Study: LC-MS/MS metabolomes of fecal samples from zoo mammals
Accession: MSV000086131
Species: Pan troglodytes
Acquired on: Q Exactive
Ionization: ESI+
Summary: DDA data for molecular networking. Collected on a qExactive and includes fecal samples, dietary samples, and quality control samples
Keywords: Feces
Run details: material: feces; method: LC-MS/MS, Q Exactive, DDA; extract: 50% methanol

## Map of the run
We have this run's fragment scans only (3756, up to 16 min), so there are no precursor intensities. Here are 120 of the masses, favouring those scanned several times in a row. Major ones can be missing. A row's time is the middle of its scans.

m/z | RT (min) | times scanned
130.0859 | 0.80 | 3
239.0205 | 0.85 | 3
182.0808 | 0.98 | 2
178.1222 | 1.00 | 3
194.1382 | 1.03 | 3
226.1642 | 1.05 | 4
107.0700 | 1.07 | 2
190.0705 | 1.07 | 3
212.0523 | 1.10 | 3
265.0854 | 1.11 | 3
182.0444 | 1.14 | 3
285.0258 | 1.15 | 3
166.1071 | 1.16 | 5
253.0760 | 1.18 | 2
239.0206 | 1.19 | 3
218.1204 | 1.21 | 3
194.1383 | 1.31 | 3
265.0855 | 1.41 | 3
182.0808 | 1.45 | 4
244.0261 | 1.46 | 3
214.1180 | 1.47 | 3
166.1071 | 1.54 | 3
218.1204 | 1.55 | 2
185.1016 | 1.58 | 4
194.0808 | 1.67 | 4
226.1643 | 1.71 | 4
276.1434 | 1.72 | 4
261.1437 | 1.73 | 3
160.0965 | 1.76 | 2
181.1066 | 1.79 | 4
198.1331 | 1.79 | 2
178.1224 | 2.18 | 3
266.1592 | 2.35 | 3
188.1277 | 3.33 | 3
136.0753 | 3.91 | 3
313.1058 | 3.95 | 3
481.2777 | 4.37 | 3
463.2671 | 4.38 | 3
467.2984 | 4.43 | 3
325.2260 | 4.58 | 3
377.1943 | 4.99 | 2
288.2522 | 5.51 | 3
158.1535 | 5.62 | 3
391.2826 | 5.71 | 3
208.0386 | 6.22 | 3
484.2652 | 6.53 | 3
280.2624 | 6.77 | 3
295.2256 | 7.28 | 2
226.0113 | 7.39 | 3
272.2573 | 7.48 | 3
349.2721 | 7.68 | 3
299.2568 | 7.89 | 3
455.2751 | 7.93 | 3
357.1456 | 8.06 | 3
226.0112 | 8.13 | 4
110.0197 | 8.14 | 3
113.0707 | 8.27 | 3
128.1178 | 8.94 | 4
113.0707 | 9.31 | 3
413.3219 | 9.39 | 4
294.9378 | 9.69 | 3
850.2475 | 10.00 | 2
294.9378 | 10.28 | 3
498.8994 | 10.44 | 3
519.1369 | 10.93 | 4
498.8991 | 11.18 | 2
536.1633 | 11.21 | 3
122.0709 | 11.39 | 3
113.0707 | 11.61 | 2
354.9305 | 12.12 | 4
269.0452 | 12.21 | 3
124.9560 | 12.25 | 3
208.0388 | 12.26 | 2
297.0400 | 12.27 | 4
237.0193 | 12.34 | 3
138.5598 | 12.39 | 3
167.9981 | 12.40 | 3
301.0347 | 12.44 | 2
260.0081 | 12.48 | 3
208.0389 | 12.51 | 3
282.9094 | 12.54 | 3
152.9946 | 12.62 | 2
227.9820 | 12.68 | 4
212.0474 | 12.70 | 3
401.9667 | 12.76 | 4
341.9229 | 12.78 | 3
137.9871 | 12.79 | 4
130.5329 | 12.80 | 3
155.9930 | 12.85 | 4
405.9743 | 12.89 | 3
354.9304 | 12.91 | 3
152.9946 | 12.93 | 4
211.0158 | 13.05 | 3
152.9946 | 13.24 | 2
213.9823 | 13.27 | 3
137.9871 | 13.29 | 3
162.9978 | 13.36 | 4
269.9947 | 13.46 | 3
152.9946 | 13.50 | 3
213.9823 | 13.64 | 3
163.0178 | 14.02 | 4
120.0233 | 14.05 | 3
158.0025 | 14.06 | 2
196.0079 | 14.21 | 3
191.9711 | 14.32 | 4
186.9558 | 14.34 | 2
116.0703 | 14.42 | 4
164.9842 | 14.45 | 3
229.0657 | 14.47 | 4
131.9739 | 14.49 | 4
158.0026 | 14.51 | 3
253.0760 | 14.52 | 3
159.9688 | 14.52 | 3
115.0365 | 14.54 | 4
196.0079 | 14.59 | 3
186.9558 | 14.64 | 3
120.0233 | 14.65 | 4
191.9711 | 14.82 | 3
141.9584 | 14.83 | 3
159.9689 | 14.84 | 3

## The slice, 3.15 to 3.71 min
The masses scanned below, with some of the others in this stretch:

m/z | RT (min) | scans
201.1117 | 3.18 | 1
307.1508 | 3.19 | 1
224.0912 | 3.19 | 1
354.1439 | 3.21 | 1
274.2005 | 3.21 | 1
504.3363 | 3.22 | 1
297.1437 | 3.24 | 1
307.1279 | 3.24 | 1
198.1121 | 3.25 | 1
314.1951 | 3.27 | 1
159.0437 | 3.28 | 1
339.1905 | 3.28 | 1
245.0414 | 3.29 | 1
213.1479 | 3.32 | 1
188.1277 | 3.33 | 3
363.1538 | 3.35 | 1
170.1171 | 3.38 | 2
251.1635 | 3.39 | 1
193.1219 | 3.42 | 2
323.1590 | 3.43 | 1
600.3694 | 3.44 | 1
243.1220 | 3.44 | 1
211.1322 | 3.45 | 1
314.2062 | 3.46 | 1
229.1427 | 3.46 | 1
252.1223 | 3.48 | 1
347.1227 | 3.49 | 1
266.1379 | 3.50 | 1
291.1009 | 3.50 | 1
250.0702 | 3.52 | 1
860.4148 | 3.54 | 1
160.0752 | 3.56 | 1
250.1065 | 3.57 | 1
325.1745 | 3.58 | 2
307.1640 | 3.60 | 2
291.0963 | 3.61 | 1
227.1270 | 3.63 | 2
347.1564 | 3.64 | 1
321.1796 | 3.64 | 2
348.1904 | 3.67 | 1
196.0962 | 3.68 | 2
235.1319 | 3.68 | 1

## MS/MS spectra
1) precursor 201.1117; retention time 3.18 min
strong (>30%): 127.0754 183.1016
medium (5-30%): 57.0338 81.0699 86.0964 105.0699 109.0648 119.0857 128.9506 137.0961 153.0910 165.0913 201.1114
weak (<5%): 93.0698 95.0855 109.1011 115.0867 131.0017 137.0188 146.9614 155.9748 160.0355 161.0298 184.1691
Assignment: Ion formula C10H17O4+; adduct and structure open. (p = 1.00).
Peak assignments: 201.1114 C10H17O4+ (precursor); 183.1016 C10H15O3+ (loss of H2O); 165.0913 C10H13O2+ (loss of 2 H2O); 153.0910 C9H13O2+ (loss of CH4O2); 137.0961 C9H13O+ (loss of CH2O2 + H2O); 127.0754 C7H11O2+ (loss of C3H6O2); 119.0857 C9H11+; 109.0648 C7H9O+ (loss of C3H8O3); 105.0699 C8H9+; 81.0699 C6H9+; 57.0338 C3H5O+

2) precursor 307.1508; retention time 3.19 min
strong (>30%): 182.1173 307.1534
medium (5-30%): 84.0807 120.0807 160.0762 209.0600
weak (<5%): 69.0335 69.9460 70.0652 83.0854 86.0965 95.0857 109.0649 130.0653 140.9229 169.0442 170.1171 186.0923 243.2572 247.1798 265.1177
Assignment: By mass alone: 170.1171 C9H16NO2+, 120.0807 C8H10N+, 109.0649 C7H9O+, 95.0857 C7H11+, 86.0965 C5H12N+, 84.0807 C5H10N+, 83.0854 C6H11+, 70.0652 C4H8N+, 69.0335 C4H5O+. No confident formula. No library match.

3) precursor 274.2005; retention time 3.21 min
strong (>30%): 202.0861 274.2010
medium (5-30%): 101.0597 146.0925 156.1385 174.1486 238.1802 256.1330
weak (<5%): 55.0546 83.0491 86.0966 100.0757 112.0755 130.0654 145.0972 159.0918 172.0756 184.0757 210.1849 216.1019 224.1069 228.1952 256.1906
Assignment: Tentative composition C14H28NO4+.

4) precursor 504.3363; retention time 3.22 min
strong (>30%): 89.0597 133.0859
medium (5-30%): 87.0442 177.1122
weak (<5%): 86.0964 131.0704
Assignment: [M+NH4]+ of C22H46O11; best candidate, uncertain: CCOCCOCCOCCOCCOCCOCCOCCOCCOCCOCCO. (p = 0.63).
Peak assignments: 177.1122 C8H17O4+; 133.0859 C6H13O3+; 89.0597 C4H9O2+; 87.0442 C4H7O2+
Ranked candidates for C22H46O11 [M+NH4]+: CCOCCOCCOCCOCCOCCOCCOCCOCCOCCOCCO (63%); OCCOCCOCCOCCOCCCCOCCOCCOCCOCCOCCO (3%); not listed (34%)

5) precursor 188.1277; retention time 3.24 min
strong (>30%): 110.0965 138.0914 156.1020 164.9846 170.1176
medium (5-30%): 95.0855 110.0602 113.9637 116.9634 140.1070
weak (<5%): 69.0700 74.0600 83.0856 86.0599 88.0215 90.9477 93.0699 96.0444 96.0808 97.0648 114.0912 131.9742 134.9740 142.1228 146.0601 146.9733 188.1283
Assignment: Ion C9H18NO3+, likely [M+H]+ of C9H17NO3; structure open. (p = 0.87).
Peak assignments: 188.1283 C9H18NO3+ (precursor); 170.1176 C9H16NO2+ (loss of H2O); 156.1020 C8H14NO2+ (loss of CH4O); 140.1070 C8H14NO+ (loss of CH4O2); 138.0914 C8H12NO+; 114.0912 C6H12NO+ (loss of C3H6O2); 110.0965 C7H12N+ (loss of C2H6O3); 110.0602 C6H8NO+; 95.0855 C7H11+ (loss of C2H7NO3); 74.0600 C3H8NO+

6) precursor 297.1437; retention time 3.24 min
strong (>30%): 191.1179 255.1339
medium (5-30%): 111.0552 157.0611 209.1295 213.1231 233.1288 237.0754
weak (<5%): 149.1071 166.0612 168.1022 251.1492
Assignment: Ion C14H21N2O5+, likely [M+H]+ of C14H20N2O5; structure open. (p = 0.84).
Peak assignments: 255.1339 C12H19N2O4+ (loss of C2H2O); 237.0754 C12H13O5+ (loss of C2H8N2); 233.1288 C13H17N2O2+ (loss of CH2O2 + H2O); 213.1231 C10H17N2O3+ (loss of C4H4O2); 191.1179 C11H15N2O+; 168.1022 C9H14NO2+; 157.0611 C6H9N2O3+; 111.0552 C5H7N2O+
Ranked candidates for C14H20N2O5 [M+H]+: CC=CC1CC(C(=O)O)N2C(=O)CC(O)C(NC(C)=O)C12 (8%); CC(=O)NC(CCCCn1c(C=O)ccc1CO)C(=O)O (in silico) (3%); not listed (89%)

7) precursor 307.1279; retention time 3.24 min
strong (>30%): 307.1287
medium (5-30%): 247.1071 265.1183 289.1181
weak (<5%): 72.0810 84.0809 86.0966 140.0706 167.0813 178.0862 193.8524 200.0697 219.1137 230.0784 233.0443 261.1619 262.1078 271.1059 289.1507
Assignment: Ion C15H19N2O5+, likely [M+H]+ of C15H18N2O5; structure open. (p = 0.87).
Peak assignments: 307.1287 C15H19N2O5+ (precursor); 289.1181 C15H17N2O4+ (loss of H2O); 265.1183 C13H17N2O4+ (loss of C2H2O); 262.1078 C14H16NO4+ (loss of CH3NO); 247.1071 C13H15N2O3+ (loss of C2H4O2); 233.0443 C12H9O5+ (loss of C3H10N2); 219.1137 C12H15N2O2+ (loss of C3H4O3); 200.0697 C12H10NO2+; 178.0862 C10H12NO2+; 167.0813 C8H11N2O2+; 140.0706 C7H10NO2+; 86.0966 C5H12N+; 84.0809 C5H10N+; 72.0810 C4H10N+
Ranked candidates for C15H18N2O5 [M+H]+: COc1ccc2c(c1OC(C)=O)NC(O)C1CCCN1C2=O (11%); not listed (89%)

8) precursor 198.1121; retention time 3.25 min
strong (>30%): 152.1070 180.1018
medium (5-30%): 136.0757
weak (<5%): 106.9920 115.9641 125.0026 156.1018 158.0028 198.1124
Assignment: Ion C10H16NO3+, likely [M+H]+ of C10H15NO3; structure open. (p = 0.84).
Peak assignments: 198.1124 C10H16NO3+ (precursor); 180.1018 C10H14NO2+ (loss of H2O); 152.1070 C9H14NO+ (loss of CH2O2); 136.0757 C8H10NO+ (loss of C2H6O2)

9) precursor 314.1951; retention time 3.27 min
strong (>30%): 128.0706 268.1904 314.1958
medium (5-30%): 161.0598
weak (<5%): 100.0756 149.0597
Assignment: Ion C16H28NO5+, likely [M+H]+ of C16H27NO5; structure open. (p = 0.72).
Peak assignments: 314.1958 C16H28NO5+ (precursor); 268.1904 C15H26NO3+ (loss of CH2O2); 161.0598 C10H9O2+; 128.0706 C6H10NO2+

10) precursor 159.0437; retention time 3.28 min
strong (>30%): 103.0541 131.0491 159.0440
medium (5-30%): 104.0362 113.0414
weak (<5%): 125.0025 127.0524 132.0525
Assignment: Ion formula C10H7O2+; adduct and structure open. (p = 0.96).
Peak assignments: 159.0440 C10H7O2+ (precursor); 131.0491 C9H7O+ (loss of CO); 103.0541 C8H7+ (loss of C2O2)

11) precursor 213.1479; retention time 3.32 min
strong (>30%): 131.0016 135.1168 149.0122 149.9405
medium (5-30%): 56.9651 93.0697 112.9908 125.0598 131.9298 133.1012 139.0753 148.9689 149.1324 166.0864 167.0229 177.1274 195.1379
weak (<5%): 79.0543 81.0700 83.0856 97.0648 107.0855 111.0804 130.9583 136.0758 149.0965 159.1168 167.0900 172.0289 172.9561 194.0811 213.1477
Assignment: Ion formula C12H21O3+; adduct and structure open. This scan alone may not settle the call. Much of the strong signal is not assigned to this ion.

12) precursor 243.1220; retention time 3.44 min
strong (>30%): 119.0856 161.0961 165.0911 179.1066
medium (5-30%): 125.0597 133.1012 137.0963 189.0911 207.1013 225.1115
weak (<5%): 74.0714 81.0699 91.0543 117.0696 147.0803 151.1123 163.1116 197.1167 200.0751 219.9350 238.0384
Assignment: Ion C12H19O5+, likely [M+H]+ of C12H18O5; structure open. (p = 0.88).
Peak assignments: 225.1115 C12H17O4+ (loss of H2O); 207.1013 C12H15O3+ (loss of 2 H2O); 189.0911 C12H13O2+ (loss of 3 H2O); 179.1066 C11H15O2+ (loss of CH2O2 + H2O); 165.0911 C10H13O2+ (loss of C2H6O3); 161.0961 C11H13O+; 137.0963 C9H13O+; 133.1012 C10H13+; 125.0597 C7H9O2+; 119.0856 C9H11+

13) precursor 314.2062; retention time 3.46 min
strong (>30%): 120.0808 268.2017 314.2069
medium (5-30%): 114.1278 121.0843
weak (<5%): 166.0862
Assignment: Tentative composition C15H28N3O4+. (p = 0.77).
Peak assignments: 314.2069 C15H28N3O4+ (precursor); 268.2017 C14H26N3O2+ (loss of CH2O2); 166.0862 C9H12NO2+; 120.0808 C8H10N+; 114.1278 C7H16N+

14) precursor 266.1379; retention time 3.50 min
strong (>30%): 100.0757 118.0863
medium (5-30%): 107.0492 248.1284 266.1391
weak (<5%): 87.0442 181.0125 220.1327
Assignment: Ion formula C14H20NO4+; adduct and structure open. (p = 1.00).
Peak assignments: 266.1391 C14H20NO4+ (precursor); 248.1284 C14H18NO3+ (loss of H2O); 118.0863 C5H12NO2+; 107.0492 C7H7O+; 100.0757 C5H10NO+; 87.0442 C4H7O2+

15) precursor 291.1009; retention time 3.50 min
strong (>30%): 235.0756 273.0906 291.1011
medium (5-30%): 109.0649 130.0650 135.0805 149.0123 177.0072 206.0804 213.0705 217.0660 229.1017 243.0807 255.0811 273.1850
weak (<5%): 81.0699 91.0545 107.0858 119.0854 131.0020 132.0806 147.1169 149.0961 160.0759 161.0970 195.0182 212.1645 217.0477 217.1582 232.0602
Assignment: The ion is best explained as C19H15O3+.
Peak assignments: 291.1011 C19H15O3+ (precursor); 273.0906 C19H13O2+ (loss of H2O); 255.0811 C19H11O+ (loss of 2 H2O); 243.0807 C18H11O+ (loss of CH4O2); 235.0756 C16H11O2+ (loss of C3H4O); 229.1017 C18H13+ (loss of CH2O3); 213.0705 C17H9+ (loss of C2H6O3); 109.0649 C7H9O+

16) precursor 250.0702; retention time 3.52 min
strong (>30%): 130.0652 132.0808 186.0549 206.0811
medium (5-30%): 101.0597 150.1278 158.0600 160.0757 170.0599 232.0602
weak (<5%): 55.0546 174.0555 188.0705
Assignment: Ion C12H12NO5+, likely [M+H]+ of C12H11NO5; structure open. (p = 0.98).
Peak assignments: 232.0602 C12H10NO4+ (loss of H2O); 206.0811 C11H12NO3+ (loss of CO2); 186.0549 C11H8NO2+ (loss of CH2O2 + H2O); 170.0599 C11H8NO+ (loss of CH4O4); 160.0757 C10H10NO+ (loss of C2H2O4); 158.0600 C10H8NO+ (loss of C2H4O4); 132.0808 C9H10N+; 130.0652 C9H8N+
Ranked candidates for C12H11NO5 [M+H]+: 2-hydroxy-2-(1H-indol-3-ylmethyl)propanedioic acid, O=C(O)C(O)(Cc1c[nH]c2ccccc12)C(=O)O (45%); 3-(3-formyl-1H-indol-4-yl)-2,3-dihydroxypropanoic acid, O=Cc1c[nH]c2cccc(C(O)C(O)C(=O)O)c12 (8%); 2-hydroxy-3-(1H-indol-2-yl)butanedioic acid, O=C(O)C(O)C(C(=O)O)c1cc2ccccc2[nH]1 (4%); not listed (43%)

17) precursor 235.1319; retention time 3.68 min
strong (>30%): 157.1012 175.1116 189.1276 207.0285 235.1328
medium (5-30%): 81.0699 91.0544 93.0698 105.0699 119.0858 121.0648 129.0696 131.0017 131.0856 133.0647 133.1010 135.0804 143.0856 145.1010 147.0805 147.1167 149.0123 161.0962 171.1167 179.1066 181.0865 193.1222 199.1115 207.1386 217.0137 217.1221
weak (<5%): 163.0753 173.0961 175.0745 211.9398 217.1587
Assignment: Ion formula C14H19O3+; adduct and structure open. (p = 1.00).
Peak assignments: 235.1328 C14H19O3+ (precursor); 217.1221 C14H17O2+ (loss of H2O); 207.1386 C13H19O2+ (loss of CO); 199.1115 C14H15O+ (loss of 2 H2O); 193.1222 C12H17O2+ (loss of C2H2O); 189.1276 C13H17O+ (loss of CH2O2); 181.0865 C10H13O3+ (loss of C4H6); 179.1066 C11H15O2+ (loss of C3H4O); 175.1116 C12H15O+ (loss of C2H4O2); 175.0745 C11H11O2+ (loss of C3H8O); 173.0961 C12H13O+ (loss of C2H6O2); 171.1167 C13H15+ (loss of CH2O2 + H2O); 163.0753 C10H11O2+ (loss of C4H8O); 161.0962 C11H13O+ (loss of C3H6O2); 157.1012 C12H13+ (loss of C2H6O3); 147.1167 C11H15+ (loss of C3H4O3); 147.0805 C10H11O+ (loss of C4H8O2); 145.1010 C11H13+ (loss of C3H6O3); 143.0856 C11H11+ (loss of C3H8O3); 135.0804 C9H11O+; 133.1010 C10H13+; 133.0647 C9H9O+; 131.0856 C10H11+; 129.0696 C10H9+; 121.0648 C8H9O+; 119.0858 C9H11+; 105.0699 C8H9+; 93.0698 C7H9+; 91.0544 C7H7+; 81.0699 C6H9+
Ranked candidates for C14H18O3 [M+H]+: CC1=CCC23OC2(C)CCC2CC(=O)OC2C13 (6%); 4-(6,6-dimethyl-2-bicyclo[3.1.1]hept-2-enyl)oxane-2,6-dione, CC1(C)C2CC=C(C3CC(=O)OC(=O)C3)C1C2 (5%); not listed (89%)

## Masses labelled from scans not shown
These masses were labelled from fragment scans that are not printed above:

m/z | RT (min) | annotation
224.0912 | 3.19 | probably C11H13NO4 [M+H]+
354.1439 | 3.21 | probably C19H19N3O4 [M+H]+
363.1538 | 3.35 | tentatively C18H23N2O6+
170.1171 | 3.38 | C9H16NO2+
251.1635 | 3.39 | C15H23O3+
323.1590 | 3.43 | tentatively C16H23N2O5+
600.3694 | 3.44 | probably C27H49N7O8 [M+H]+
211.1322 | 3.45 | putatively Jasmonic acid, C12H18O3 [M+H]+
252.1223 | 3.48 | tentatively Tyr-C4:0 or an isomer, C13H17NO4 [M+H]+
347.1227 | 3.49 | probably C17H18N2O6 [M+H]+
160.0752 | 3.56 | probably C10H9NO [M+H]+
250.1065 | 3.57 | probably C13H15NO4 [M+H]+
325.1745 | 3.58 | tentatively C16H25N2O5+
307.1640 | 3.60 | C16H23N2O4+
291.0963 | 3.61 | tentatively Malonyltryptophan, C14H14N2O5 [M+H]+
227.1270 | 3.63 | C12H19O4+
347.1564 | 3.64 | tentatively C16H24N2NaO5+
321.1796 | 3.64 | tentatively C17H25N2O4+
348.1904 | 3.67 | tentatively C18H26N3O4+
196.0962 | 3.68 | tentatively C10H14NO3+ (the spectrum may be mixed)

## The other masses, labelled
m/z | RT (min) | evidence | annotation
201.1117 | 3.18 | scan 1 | C10H17O4+
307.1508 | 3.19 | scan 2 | unknown
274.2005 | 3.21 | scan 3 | tentatively C14H28NO4+
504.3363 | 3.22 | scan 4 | tentatively CCOCCOCCOCCOCCOCCOCCOCCOCCOCCOCCO, C22H46O11 [M+NH4]+, usually a lab contaminant
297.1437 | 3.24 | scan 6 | probably C14H20N2O5 [M+H]+
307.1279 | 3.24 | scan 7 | probably C15H18N2O5 [M+H]+
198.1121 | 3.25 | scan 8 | probably C10H15NO3 [M+H]+
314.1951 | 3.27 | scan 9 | probably C16H27NO5 [M+H]+
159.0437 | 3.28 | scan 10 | C10H7O2+
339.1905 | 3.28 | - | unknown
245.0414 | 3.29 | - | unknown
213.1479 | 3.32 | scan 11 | probably C12H21O3+ (the spectrum may be mixed)
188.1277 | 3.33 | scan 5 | probably C9H17NO3 [M+H]+
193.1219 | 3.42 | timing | probably [M+H-H2O]+ of the molecule that gives 211.1322 (putatively Jasmonic acid)
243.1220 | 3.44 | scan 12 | probably C12H18O5 [M+H]+
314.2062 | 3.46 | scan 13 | tentatively C15H28N3O4+
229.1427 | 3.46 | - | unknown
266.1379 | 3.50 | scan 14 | C14H20NO4+
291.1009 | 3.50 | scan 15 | C19H15O3+
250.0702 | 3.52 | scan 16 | probably C12H11NO5 [M+H]+
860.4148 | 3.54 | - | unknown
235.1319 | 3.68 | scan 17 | C14H19O3+

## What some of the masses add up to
- At 3.45 min, 2 masses probably come from one molecule, putatively Jasmonic acid (C12H18O3): 211.1322 [M+H]+ and 193.1219 [M+H-H2O]+.